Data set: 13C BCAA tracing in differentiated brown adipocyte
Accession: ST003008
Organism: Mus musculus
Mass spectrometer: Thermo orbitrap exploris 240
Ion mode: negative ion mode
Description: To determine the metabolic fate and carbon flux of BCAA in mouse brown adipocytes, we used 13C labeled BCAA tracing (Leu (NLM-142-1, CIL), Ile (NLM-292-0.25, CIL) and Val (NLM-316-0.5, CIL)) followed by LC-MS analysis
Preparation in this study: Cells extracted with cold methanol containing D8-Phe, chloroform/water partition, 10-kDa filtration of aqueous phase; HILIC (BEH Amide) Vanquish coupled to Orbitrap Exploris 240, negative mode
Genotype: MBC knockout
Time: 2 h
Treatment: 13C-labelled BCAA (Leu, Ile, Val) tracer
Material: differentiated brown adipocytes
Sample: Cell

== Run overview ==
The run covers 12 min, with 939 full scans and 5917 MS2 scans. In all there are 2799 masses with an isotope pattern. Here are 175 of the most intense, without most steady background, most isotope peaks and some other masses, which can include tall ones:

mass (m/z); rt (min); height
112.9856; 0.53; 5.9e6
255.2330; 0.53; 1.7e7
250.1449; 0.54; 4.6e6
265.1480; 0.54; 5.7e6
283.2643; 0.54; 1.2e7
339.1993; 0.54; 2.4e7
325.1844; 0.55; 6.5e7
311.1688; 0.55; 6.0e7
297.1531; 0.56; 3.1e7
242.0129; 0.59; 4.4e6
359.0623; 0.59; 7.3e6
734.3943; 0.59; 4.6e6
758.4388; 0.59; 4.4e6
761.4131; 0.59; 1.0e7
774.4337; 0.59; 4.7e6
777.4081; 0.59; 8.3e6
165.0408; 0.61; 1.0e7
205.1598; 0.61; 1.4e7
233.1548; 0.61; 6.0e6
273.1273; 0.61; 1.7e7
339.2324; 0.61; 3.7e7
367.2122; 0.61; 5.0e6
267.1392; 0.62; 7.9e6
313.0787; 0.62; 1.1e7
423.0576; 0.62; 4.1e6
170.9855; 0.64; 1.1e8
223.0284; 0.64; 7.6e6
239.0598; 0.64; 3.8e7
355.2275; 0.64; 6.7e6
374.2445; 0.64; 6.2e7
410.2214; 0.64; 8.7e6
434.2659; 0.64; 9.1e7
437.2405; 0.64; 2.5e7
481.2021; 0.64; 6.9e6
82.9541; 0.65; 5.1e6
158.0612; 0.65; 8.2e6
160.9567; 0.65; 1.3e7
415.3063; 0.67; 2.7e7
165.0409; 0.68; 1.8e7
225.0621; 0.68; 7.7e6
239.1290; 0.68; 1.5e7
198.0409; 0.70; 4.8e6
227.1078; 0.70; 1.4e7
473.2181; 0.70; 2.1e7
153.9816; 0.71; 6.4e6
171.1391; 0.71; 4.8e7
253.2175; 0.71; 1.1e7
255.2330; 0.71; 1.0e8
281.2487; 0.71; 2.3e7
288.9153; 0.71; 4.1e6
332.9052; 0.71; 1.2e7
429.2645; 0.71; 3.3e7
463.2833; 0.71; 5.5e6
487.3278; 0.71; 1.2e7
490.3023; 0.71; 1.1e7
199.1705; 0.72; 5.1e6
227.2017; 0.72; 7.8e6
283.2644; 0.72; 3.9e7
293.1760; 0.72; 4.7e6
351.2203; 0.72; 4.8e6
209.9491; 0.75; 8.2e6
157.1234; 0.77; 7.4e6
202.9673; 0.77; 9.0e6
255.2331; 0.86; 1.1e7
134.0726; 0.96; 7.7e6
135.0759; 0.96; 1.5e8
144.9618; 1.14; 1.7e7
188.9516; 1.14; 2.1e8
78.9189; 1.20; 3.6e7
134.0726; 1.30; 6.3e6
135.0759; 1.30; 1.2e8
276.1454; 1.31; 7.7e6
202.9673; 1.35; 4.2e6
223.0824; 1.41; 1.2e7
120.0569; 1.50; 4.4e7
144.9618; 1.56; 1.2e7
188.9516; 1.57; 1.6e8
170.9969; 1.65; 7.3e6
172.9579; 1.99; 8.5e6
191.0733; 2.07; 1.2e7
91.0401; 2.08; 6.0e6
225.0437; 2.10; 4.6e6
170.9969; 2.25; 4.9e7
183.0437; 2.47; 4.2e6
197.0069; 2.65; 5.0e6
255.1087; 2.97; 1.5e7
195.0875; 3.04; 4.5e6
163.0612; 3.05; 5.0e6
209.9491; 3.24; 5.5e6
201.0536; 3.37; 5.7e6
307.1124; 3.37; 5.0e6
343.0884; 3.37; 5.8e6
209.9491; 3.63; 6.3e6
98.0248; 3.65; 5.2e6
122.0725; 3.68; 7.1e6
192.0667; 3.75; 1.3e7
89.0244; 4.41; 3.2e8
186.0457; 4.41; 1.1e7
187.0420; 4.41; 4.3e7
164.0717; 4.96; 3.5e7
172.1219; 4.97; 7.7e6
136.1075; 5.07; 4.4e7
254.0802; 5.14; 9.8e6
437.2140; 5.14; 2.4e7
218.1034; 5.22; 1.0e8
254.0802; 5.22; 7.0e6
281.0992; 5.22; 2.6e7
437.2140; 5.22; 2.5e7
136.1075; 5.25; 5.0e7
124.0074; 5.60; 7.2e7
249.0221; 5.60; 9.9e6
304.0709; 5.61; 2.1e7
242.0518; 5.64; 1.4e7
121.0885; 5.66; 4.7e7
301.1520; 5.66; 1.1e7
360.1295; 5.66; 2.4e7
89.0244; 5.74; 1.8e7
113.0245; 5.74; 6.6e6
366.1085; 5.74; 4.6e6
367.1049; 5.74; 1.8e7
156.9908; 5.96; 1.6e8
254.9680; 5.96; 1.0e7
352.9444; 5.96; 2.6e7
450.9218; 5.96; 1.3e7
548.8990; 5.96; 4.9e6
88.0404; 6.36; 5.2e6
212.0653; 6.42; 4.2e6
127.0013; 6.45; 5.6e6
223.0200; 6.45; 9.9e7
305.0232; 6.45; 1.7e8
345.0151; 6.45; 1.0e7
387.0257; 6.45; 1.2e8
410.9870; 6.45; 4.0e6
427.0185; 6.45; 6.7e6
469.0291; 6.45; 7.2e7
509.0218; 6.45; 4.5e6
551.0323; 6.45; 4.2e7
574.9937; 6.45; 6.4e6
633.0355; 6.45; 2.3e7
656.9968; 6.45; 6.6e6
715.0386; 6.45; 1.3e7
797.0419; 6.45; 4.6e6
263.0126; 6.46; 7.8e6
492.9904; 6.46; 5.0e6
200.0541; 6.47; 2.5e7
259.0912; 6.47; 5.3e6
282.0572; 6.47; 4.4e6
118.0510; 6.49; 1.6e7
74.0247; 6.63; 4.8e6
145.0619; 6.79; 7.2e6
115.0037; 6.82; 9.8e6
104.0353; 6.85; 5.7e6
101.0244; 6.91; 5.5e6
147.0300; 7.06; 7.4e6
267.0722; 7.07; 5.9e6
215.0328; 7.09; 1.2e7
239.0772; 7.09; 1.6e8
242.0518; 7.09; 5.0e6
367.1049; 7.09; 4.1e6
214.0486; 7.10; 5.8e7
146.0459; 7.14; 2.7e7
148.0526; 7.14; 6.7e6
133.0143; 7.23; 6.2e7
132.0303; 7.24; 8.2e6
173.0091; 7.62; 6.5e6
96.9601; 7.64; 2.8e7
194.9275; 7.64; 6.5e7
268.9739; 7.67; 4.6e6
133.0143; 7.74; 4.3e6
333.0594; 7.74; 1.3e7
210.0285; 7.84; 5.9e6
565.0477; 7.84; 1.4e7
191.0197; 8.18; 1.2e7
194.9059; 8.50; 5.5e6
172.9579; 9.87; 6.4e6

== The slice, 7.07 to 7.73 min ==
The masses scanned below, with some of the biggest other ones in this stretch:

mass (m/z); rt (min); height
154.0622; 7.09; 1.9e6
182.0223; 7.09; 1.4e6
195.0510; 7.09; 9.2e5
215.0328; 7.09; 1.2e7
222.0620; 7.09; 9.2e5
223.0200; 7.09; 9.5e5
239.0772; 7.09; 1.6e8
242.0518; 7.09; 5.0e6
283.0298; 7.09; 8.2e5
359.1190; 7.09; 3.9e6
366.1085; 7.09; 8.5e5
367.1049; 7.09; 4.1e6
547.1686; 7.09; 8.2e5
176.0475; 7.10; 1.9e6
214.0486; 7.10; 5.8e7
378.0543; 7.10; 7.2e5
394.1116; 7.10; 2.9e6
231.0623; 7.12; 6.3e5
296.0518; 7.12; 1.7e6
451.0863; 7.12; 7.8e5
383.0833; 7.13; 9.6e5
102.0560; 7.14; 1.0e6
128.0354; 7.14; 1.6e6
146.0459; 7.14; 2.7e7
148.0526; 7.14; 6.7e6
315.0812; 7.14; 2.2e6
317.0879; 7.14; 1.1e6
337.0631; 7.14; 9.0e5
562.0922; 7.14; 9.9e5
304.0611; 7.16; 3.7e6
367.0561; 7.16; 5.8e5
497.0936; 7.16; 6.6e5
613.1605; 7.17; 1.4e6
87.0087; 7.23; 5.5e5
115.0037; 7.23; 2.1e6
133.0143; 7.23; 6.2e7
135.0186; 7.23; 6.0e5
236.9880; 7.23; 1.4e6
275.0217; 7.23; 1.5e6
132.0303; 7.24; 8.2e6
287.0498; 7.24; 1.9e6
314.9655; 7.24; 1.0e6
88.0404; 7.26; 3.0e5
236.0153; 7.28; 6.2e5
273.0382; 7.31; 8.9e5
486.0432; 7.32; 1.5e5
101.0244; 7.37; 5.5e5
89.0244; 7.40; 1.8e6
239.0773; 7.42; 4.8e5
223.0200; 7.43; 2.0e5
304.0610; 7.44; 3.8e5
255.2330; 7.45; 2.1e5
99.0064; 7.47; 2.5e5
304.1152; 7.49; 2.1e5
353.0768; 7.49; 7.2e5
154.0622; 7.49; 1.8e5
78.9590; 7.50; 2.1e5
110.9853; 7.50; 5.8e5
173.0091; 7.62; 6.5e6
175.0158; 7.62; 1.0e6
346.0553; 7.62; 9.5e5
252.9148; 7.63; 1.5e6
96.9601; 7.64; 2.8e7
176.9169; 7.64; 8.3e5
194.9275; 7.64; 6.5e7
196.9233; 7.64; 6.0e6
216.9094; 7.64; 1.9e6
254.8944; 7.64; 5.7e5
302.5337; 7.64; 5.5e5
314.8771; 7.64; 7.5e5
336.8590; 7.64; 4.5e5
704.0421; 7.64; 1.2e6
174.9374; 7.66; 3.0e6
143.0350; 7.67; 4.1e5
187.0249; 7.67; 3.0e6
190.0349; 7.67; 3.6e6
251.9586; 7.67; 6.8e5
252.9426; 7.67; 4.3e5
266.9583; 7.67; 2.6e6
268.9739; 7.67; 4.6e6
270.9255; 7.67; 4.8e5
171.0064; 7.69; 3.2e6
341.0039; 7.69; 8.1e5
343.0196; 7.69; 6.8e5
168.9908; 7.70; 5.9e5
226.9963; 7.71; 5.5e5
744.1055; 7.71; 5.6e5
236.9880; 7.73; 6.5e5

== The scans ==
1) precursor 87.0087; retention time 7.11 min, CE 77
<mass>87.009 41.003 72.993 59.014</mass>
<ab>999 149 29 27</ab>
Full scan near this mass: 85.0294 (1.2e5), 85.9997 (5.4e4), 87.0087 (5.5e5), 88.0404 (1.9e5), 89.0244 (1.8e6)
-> The ion is C3H3O3-. May be an in-source fragment.
Annotated peaks:
  41.003 = C2HO-
  59.014 = C2H3O2-
  72.993 = C2HO3-
  87.009 = precursor

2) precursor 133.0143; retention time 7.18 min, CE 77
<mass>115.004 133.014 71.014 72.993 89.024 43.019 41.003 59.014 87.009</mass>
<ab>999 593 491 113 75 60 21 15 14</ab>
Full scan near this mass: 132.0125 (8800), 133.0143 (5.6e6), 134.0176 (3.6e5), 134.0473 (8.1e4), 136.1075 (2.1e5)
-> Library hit: Malic acid; C4H6O5; [M-H]-; O=C(O)CC(O)C(=O)O. A positional isomer or stereoisomer could give the same spectrum. (Organic acids and derivatives / Hydroxy acids and derivatives).
Annotated peaks:
  41.003 = C2HO-
  43.019 = C2H3O-
  59.014 = C2H3O2- acetate or sugar cross-ring ion
  71.014 = C3H3O2-
  72.993 = C2HO3-
  87.009 = C3H3O3-
  89.024 = C3H5O3-
  115.004 = C4H3O4-
  133.014 = precursor

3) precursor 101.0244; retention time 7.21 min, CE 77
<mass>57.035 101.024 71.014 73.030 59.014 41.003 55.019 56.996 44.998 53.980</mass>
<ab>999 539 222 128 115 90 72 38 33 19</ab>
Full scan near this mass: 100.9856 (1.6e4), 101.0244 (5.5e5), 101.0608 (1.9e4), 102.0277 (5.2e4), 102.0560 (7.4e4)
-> The ion is C4H5O3-.
Annotated peaks:
  41.003 = C2HO-
  55.019 = C3H3O-
  57.035 = C3H5O-
  59.014 = C2H3O2-
  71.014 = C3H3O2-
  73.030 = C3H5O2-
  101.024 = precursor

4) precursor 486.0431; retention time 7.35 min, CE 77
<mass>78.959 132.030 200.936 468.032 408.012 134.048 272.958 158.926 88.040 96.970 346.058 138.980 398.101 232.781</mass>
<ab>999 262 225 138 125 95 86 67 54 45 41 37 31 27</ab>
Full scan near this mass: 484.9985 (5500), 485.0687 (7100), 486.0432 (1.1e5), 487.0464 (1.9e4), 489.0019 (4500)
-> Ion C12H18N5O12P2-, likely [M-H]- of C12H19N5O12P2; structure open. Likely class: Purine nucleotides.
Annotated peaks:
  78.959 = O3P-
  88.040 = C3H6NO2-
  96.970 = H2O4P-
  132.030 = C4H6NO4-
  134.048 = C5H4N5-
  200.936 = C2H3O7P2-
  408.012 = C10H12N5O9P2-
  468.032 = C12H16N5O11P2-
Chance of each structure for C12H19N5O12P2 [M-H]-:
  Nc1ncnc2c1ncn2C1OC(COP(=O)(O)OP(=O)(O)OCC(O)O)C(O)C1O (in silico) (0.13)
  other (0.87)

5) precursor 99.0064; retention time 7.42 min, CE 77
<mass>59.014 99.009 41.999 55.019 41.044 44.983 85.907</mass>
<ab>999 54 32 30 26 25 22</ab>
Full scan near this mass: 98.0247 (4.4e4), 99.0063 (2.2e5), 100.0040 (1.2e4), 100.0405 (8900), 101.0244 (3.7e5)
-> The ion is C4H3O3-.

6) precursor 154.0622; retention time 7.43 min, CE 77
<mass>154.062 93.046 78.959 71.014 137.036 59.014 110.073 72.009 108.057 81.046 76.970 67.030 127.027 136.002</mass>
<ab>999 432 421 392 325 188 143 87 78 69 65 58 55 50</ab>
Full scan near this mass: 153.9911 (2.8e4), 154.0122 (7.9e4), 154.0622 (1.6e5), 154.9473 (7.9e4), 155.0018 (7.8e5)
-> The ion is C6H8N3O2-.
Annotated peaks:
  59.014 = C2H3O2-
  67.030 = C3H3N2-
  71.014 = C3H3O2-
  72.009 = C2H2NO2-
  81.046 = C4H5N2-
  93.046 = C5H5N2-
  108.057 = C5H6N3-
  110.073 = C5H8N3-
  137.036 = C6H5N2O2-
  154.062 = precursor

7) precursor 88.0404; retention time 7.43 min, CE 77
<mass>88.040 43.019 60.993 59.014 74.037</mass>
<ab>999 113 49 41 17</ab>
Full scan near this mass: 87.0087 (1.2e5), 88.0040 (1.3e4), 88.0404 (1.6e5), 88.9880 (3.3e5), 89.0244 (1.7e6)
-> The ion is C3H6NO2-. May be an in-source fragment.
Annotated peaks:
  43.019 = C2H3O-
  59.014 = C2H3O2-
  88.040 = precursor

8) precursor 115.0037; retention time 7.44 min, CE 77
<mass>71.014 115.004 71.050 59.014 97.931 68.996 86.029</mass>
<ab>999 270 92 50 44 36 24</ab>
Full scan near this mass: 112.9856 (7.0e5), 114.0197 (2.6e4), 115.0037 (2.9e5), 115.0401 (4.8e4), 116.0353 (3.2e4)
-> This mass peaks at the same time as that of scan 2, and together they fit one molecule, C4H6O5, as [M-H]- there and [M-H-H2O]- here. The ion is then C4H3O4-.
Annotated peaks:
  59.014 = C2H3O2-
  71.014 = C3H3O2-
  115.004 = precursor

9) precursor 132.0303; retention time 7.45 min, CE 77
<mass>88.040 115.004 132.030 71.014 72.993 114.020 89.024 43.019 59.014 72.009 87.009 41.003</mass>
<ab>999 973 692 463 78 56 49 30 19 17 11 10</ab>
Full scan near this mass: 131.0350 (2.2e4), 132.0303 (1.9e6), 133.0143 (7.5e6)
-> The ion is C4H6NO4-. May be an in-source fragment.
Annotated peaks:
  71.014 = C3H3O2-
  72.993 = C2HO3-
  88.040 = C3H6NO2-
  89.024 = C3H5O3-
  114.020 = C4H4NO3-
  115.004 = C4H3O4-
  132.030 = precursor

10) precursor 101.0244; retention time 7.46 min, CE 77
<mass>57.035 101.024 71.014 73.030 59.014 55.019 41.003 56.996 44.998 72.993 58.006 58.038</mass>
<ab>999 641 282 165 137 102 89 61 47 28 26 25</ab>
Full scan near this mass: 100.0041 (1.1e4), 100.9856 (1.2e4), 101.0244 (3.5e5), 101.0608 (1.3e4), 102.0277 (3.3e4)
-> The ion is C4H5O3-.
Annotated peaks:
  41.003 = C2HO-
  44.998 = CHO2-
  55.019 = C3H3O-
  57.035 = C3H5O-
  59.014 = C2H3O2-
  71.014 = C3H3O2-
  73.030 = C3H5O2-
  101.024 = precursor

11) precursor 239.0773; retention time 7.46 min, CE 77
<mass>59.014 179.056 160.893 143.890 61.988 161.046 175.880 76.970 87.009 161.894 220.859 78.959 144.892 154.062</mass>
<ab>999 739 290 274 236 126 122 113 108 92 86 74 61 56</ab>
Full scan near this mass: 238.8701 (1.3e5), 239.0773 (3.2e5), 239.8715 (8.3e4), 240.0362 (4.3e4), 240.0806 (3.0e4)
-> The ion is C8H15O8-.
Annotated peaks:
  59.014 = C2H3O2-
  87.009 = C3H3O3-
  161.046 = C6H9O5-
  179.056 = C6H11O6-

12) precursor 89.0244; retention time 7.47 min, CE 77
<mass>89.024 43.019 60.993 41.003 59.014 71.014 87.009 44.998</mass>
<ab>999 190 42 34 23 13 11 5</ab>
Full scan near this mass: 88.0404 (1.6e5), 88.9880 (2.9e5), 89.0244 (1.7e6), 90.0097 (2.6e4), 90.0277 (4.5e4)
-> The ion is C3H5O3-.
Annotated peaks:
  41.003 = C2HO-
  43.019 = C2H3O-
  59.014 = C2H3O2-
  60.993 = CHO3-
  71.014 = C3H3O2-
  89.024 = precursor

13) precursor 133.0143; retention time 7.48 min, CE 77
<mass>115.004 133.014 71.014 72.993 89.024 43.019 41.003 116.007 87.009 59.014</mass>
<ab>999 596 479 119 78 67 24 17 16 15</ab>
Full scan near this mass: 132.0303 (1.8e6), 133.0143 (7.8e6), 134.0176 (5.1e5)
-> The ion is C4H5O5-. Likely class: Hydroxy acids and derivatives. May be an in-source fragment.
Annotated peaks:
  43.019 = C2H3O-
  71.014 = C3H3O2-
  72.993 = C2HO3-
  89.024 = C3H5O3-
  115.004 = C4H3O4-
  133.014 = precursor

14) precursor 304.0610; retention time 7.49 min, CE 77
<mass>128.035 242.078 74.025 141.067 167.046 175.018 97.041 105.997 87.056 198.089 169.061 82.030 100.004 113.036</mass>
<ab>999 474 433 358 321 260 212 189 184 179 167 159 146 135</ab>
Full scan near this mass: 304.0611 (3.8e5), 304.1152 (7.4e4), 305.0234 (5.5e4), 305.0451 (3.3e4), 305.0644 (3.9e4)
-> The ion is C10H14N3O6S-. Likely class: Carboxylic acids and derivatives.
Annotated peaks:
  74.025 = C2H4NO2-
  82.030 = C4H4NO-
  87.056 = C3H7N2O-
  97.041 = C4H5N2O-
  100.004 = C3H2NO3-
  105.997 = C2H4NO2S-
  113.036 = C4H5N2O2-
  128.035 = C5H6NO3-
  141.067 = C6H9N2O2-
  167.046 = C7H7N2O3-
  169.061 = C7H9N2O3-
  175.018 = C5H7N2O3S-
  198.089 = C8H12N3O3-
  242.078 = C9H12N3O5-

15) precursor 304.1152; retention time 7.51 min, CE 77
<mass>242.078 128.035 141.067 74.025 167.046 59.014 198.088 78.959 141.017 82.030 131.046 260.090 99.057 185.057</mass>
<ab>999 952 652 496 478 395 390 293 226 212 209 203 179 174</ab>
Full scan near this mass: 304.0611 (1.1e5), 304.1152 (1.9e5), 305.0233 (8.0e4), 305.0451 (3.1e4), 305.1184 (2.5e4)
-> Ion C11H18N3O7-, likely [M-H]- of C11H19N3O7; structure open.
Annotated peaks:
  59.014 = C2H3O2-
  74.025 = C2H4NO2-
  82.030 = C4H4NO-
  99.057 = C4H7N2O-
  128.035 = C5H6NO3-
  131.046 = C4H7N2O3-
  141.017 = C4H3N3O3-•
  141.067 = C6H9N2O2-
  167.046 = C7H7N2O3-
  185.057 = C7H9N2O4-
  198.088 = C8H12N3O3-
  242.078 = C9H12N3O5-
  260.090 = C9H14N3O6-
Chance of each structure for C11H19N3O7 [M-H]-:
  Glu-Thr-Gly, CC(O)C(NC(=O)C(N)CCC(=O)O)C(=O)NCC(=O)O (0.20)
  gamma-Glu-Thr-Gly, CC(O)C(NC(=O)CCC(N)C(=O)O)C(=O)NCC(=O)O (0.09)
  other (0.71)

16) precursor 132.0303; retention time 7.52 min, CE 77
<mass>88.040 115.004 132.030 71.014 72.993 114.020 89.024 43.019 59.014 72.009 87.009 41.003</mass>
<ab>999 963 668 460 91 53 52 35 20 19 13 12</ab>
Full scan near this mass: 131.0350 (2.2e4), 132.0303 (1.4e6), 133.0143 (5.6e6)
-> The ion is C4H6NO4-. Likely class: Carboxylic acids and derivatives. May be an in-source fragment.
Annotated peaks:
  71.014 = C3H3O2-
  72.993 = C2HO3-
  88.040 = C3H6NO2-
  89.024 = C3H5O3-
  114.020 = C4H4NO3-
  115.004 = C4H3O4-
  132.030 = precursor

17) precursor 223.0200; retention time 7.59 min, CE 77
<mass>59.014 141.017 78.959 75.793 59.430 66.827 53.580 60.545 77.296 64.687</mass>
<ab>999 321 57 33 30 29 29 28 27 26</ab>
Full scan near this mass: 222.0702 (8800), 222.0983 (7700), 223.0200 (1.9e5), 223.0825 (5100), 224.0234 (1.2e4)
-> Reads as salt cluster ion (C6H9O6Na2-).

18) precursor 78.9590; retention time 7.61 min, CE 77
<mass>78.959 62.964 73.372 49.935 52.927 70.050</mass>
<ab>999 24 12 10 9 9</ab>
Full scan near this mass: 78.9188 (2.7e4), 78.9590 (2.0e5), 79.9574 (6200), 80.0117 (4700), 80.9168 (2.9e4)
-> The ion is O3P-. May be an in-source fragment.

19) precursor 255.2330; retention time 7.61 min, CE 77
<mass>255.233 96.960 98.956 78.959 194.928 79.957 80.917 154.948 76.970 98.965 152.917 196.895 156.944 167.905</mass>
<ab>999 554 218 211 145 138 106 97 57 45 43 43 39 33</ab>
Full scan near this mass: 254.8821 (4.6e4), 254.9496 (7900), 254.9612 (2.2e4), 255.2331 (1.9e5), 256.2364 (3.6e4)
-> The ion is C16H31O2-. A better scan would help confirm this. Some main peaks are unassigned, so the spectrum may be mixed.

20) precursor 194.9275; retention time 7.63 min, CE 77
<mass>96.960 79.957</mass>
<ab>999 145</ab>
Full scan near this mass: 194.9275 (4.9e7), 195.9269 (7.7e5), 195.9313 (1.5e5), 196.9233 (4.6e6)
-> Reads as inorganic or metal-containing ion. A better scan would help confirm this.

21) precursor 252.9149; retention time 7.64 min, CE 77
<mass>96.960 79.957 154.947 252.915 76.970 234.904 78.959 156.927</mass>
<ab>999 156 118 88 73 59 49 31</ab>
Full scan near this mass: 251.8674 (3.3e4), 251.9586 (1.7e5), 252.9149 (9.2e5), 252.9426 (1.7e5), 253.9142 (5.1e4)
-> Reads as inorganic or metal-containing ion.

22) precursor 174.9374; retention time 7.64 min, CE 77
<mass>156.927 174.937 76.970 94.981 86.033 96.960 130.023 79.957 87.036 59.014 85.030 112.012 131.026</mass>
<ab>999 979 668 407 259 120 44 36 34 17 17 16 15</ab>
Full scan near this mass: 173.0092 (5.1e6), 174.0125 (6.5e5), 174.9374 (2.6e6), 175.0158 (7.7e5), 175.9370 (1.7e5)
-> Reads as inorganic or metal-containing ion.

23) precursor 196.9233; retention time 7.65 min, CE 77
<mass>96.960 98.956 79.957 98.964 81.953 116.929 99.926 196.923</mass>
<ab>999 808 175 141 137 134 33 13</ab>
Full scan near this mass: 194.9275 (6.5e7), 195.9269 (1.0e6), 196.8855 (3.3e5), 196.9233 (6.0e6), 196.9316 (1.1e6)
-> Reads as inorganic or metal-containing ion.

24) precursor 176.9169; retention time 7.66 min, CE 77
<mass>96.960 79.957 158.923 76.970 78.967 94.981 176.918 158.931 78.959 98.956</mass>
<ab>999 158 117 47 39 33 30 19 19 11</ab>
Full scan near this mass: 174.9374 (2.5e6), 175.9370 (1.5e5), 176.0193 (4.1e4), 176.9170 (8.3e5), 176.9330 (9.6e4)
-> Reads as inorganic or metal-containing ion.

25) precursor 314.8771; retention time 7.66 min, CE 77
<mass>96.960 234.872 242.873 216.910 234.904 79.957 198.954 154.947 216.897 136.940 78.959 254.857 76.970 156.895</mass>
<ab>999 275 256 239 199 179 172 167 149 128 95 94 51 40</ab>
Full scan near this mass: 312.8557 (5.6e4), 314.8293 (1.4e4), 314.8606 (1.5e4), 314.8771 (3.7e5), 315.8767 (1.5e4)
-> Reads as inorganic or metal-containing ion.

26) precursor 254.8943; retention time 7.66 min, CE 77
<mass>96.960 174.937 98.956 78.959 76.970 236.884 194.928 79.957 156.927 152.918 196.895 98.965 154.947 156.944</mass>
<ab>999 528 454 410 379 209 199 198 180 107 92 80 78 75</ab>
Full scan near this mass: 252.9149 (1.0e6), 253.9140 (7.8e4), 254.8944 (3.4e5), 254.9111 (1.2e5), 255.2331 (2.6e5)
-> Reads as inorganic or metal-containing ion. The spectrum may be mixed.

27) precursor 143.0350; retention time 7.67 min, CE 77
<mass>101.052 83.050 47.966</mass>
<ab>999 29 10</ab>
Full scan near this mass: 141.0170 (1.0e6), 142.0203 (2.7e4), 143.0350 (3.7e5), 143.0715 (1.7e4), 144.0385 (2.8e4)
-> Ion formula probably C6H7O4-. Some main peaks are unassigned, so the spectrum may be mixed.

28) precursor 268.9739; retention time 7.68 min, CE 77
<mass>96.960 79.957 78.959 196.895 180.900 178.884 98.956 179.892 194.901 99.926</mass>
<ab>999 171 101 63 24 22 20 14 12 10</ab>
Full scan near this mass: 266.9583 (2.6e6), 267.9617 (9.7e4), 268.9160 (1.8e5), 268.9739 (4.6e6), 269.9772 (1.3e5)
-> Reads as inorganic or metal-containing ion.

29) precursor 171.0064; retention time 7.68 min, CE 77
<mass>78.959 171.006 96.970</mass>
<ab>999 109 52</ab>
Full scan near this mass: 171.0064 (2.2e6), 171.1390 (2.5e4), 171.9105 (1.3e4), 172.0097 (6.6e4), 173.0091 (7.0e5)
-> Tentatively Glycerol 3-phosphate, O=P(O)(O)OCC(O)CO (C3H9O6P, [M-H]-).
Annotated peaks:
  78.959 = O3P-
  96.970 = H2O4P-
  171.006 = precursor
Chance of each structure for C3H9O6P [M-H]-:
  Glycerol 3-phosphate, O=P(O)(O)OCC(O)CO (0.53)
  Glycerol 2-phosphate, O=P(O)(O)OC(CO)CO (0.23)
  other (0.24)

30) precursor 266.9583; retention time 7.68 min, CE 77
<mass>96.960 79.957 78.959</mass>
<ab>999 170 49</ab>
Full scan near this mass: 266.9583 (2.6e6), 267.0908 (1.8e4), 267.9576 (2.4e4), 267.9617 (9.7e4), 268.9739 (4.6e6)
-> Reads as inorganic or metal-containing ion.

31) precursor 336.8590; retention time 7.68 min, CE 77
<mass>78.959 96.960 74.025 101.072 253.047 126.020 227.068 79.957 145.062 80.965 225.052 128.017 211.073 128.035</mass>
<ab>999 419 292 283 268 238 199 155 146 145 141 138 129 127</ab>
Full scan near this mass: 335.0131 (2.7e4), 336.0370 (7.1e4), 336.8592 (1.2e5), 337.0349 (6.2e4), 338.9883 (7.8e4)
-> Reads as inorganic or metal-containing ion. A better scan would help confirm this.

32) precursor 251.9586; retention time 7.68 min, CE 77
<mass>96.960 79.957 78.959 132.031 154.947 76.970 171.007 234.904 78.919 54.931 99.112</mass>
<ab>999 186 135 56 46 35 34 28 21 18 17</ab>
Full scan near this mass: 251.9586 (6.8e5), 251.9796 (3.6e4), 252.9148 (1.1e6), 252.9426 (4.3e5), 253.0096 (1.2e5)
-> Reads as inorganic or metal-containing ion.

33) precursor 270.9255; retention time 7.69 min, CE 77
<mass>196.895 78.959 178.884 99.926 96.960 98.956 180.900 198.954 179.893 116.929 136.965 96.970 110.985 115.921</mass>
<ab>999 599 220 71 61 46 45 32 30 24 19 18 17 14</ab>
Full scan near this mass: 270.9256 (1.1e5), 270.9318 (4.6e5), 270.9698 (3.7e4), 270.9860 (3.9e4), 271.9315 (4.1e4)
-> Reads as inorganic or metal-containing ion. The spectrum may be mixed.

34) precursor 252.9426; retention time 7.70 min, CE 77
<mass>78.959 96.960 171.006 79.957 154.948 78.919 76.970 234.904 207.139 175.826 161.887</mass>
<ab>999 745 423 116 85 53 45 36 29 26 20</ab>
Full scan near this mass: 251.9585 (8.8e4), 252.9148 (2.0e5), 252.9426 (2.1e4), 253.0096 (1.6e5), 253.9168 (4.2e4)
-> Reads as inorganic or metal-containing ion. The spectrum may be mixed.

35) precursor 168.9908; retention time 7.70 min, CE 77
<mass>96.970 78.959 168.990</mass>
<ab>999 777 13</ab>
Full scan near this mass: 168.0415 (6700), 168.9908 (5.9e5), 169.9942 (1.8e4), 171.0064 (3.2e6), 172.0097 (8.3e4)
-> Tentatively Glyceraldehyde 3-phosphate, O=CC(O)COP(=O)(O)O (C3H7O6P, [M-H]-).
Annotated peaks:
  78.959 = O3P-
  96.970 = H2O4P-
  168.990 = precursor
Chance of each structure for C3H7O6P [M-H]-:
  Glyceraldehyde 3-phosphate, O=CC(O)COP(=O)(O)O (0.61)
  other (0.39)

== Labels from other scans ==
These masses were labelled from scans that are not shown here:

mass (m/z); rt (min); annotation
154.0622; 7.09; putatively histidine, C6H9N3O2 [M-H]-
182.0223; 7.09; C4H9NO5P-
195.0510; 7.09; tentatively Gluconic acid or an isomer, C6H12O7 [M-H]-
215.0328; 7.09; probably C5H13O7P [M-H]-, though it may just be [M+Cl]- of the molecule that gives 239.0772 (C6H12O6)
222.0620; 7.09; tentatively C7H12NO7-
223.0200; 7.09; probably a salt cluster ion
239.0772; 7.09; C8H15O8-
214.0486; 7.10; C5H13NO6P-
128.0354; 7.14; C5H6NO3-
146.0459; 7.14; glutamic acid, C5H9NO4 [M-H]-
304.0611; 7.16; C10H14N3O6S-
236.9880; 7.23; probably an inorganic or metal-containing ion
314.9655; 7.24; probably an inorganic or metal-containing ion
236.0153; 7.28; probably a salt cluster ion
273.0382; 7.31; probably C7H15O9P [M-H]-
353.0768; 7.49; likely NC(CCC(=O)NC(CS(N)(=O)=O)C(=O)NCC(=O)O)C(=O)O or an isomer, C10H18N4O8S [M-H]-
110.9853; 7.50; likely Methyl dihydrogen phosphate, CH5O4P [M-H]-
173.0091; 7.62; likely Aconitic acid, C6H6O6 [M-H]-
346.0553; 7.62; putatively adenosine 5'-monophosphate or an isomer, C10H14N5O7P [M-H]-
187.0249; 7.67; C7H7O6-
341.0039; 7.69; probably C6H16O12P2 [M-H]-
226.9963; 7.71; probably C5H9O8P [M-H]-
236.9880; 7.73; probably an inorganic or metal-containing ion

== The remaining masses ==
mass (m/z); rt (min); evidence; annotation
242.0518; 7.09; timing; probably [M+NO3]- of the molecule that gives 239.0772 (C6H12O6)
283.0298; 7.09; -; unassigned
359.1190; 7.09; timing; probably [2M-H]- of the molecule that gives 239.0772 (C6H12O6)
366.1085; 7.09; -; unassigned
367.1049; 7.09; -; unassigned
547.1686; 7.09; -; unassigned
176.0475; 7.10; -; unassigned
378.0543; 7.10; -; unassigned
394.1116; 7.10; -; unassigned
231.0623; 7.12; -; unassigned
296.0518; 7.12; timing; probably [M-H+CH3COONa]- of the molecule that gives 214.0486 (C5H14NO6P)
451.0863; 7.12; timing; probably [2M+Na-2H]- of the molecule that gives 214.0486 (C5H14NO6P)
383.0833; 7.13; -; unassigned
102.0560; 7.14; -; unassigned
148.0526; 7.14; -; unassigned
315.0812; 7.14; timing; probably [2M+Na-2H]- of the molecule that gives 146.0459 (glutamic acid)
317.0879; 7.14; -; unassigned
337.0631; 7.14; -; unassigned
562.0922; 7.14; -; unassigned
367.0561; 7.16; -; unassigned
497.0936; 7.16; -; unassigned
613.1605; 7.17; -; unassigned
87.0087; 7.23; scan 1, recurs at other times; C3H3O3- (perhaps background, or a peak's tail)
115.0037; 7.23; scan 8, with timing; probably [M-H-H2O]- of the molecule that gives 133.0143 (putatively Malic acid)
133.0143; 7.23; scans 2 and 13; putatively Malic acid, C4H6O5 [M-H]-
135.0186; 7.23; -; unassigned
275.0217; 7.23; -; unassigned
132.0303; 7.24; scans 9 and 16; C4H6NO4-
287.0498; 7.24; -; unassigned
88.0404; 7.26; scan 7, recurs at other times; C3H6NO2- (perhaps background, or a peak's tail)
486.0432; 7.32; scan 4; probably C12H19N5O12P2 [M-H]-
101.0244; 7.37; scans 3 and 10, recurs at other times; C4H5O3- (perhaps background, or a peak's tail)
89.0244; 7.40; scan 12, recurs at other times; C3H5O3- (perhaps background, or a peak's tail)
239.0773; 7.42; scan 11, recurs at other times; C8H15O8- (perhaps background, or a peak's tail)
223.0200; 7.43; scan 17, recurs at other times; probably a salt cluster ion (perhaps background, or a peak's tail)
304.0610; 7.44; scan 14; C10H14N3O6S-
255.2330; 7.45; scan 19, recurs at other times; probably C16H31O2- (the spectrum may be mixed) (perhaps background, or a peak's tail)
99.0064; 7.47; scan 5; C4H3O3-
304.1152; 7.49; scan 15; probably C11H19N3O7 [M-H]-
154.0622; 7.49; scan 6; C6H8N3O2-
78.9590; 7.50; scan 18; probably O3P-
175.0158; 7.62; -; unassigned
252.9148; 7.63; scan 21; probably an inorganic or metal-containing ion
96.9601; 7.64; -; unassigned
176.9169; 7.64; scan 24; probably an inorganic or metal-containing ion
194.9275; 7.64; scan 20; probably an inorganic or metal-containing ion
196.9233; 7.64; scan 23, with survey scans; probably an isotope peak of 194.9275
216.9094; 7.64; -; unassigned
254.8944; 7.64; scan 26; probably an inorganic or metal-containing ion
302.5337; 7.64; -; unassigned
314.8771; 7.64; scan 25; probably an inorganic or metal-containing ion
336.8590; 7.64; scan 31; probably an inorganic or metal-containing ion
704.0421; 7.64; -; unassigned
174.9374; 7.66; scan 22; probably an inorganic or metal-containing ion
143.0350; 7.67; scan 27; tentatively C6H7O4- (the spectrum may be mixed)
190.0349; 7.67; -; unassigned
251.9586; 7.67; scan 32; probably an inorganic or metal-containing ion
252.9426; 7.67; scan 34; probably an inorganic or metal-containing ion
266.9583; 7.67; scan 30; probably an inorganic or metal-containing ion
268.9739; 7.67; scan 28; probably an inorganic or metal-containing ion
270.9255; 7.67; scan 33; probably an inorganic or metal-containing ion
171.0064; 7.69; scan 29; tentatively Glycerol 3-phosphate, C3H9O6P [M-H]-
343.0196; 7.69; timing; probably [2M-H]- of the molecule that gives 171.0064 (tentatively Glycerol 3-phosphate)
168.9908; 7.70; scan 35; tentatively Glyceraldehyde 3-phosphate, C3H7O6P [M-H]-
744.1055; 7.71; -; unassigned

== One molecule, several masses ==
- At 7.09 min, 3 masses probably come from one molecule, C6H12O6: 239.0772 [M+CH3COO]-, 242.0518 [M+NO3]- and 359.1190 [2M-H]-.
- At 7.10 min, 3 masses probably come from one molecule, C5H14NO6P: 214.0486 [M-H]-, 296.0518 [M-H+CH3COONa]- and 451.0863 [2M+Na-2H]-.
- At 7.14 min, 2 masses probably come from one molecule, glutamic acid (C5H9NO4): 146.0459 [M-H]- and 315.0812 [2M+Na-2H]-.
- At 7.23 min, 2 masses probably come from one molecule, putatively Malic acid (C4H6O5): 133.0143 [M-H]- and 115.0037 [M-H-H2O]-.
- At 7.69 min, 2 masses probably come from one molecule, tentatively Glycerol 3-phosphate (C3H9O6P): 171.0064 [M-H]- and 343.0196 [2M-H]-.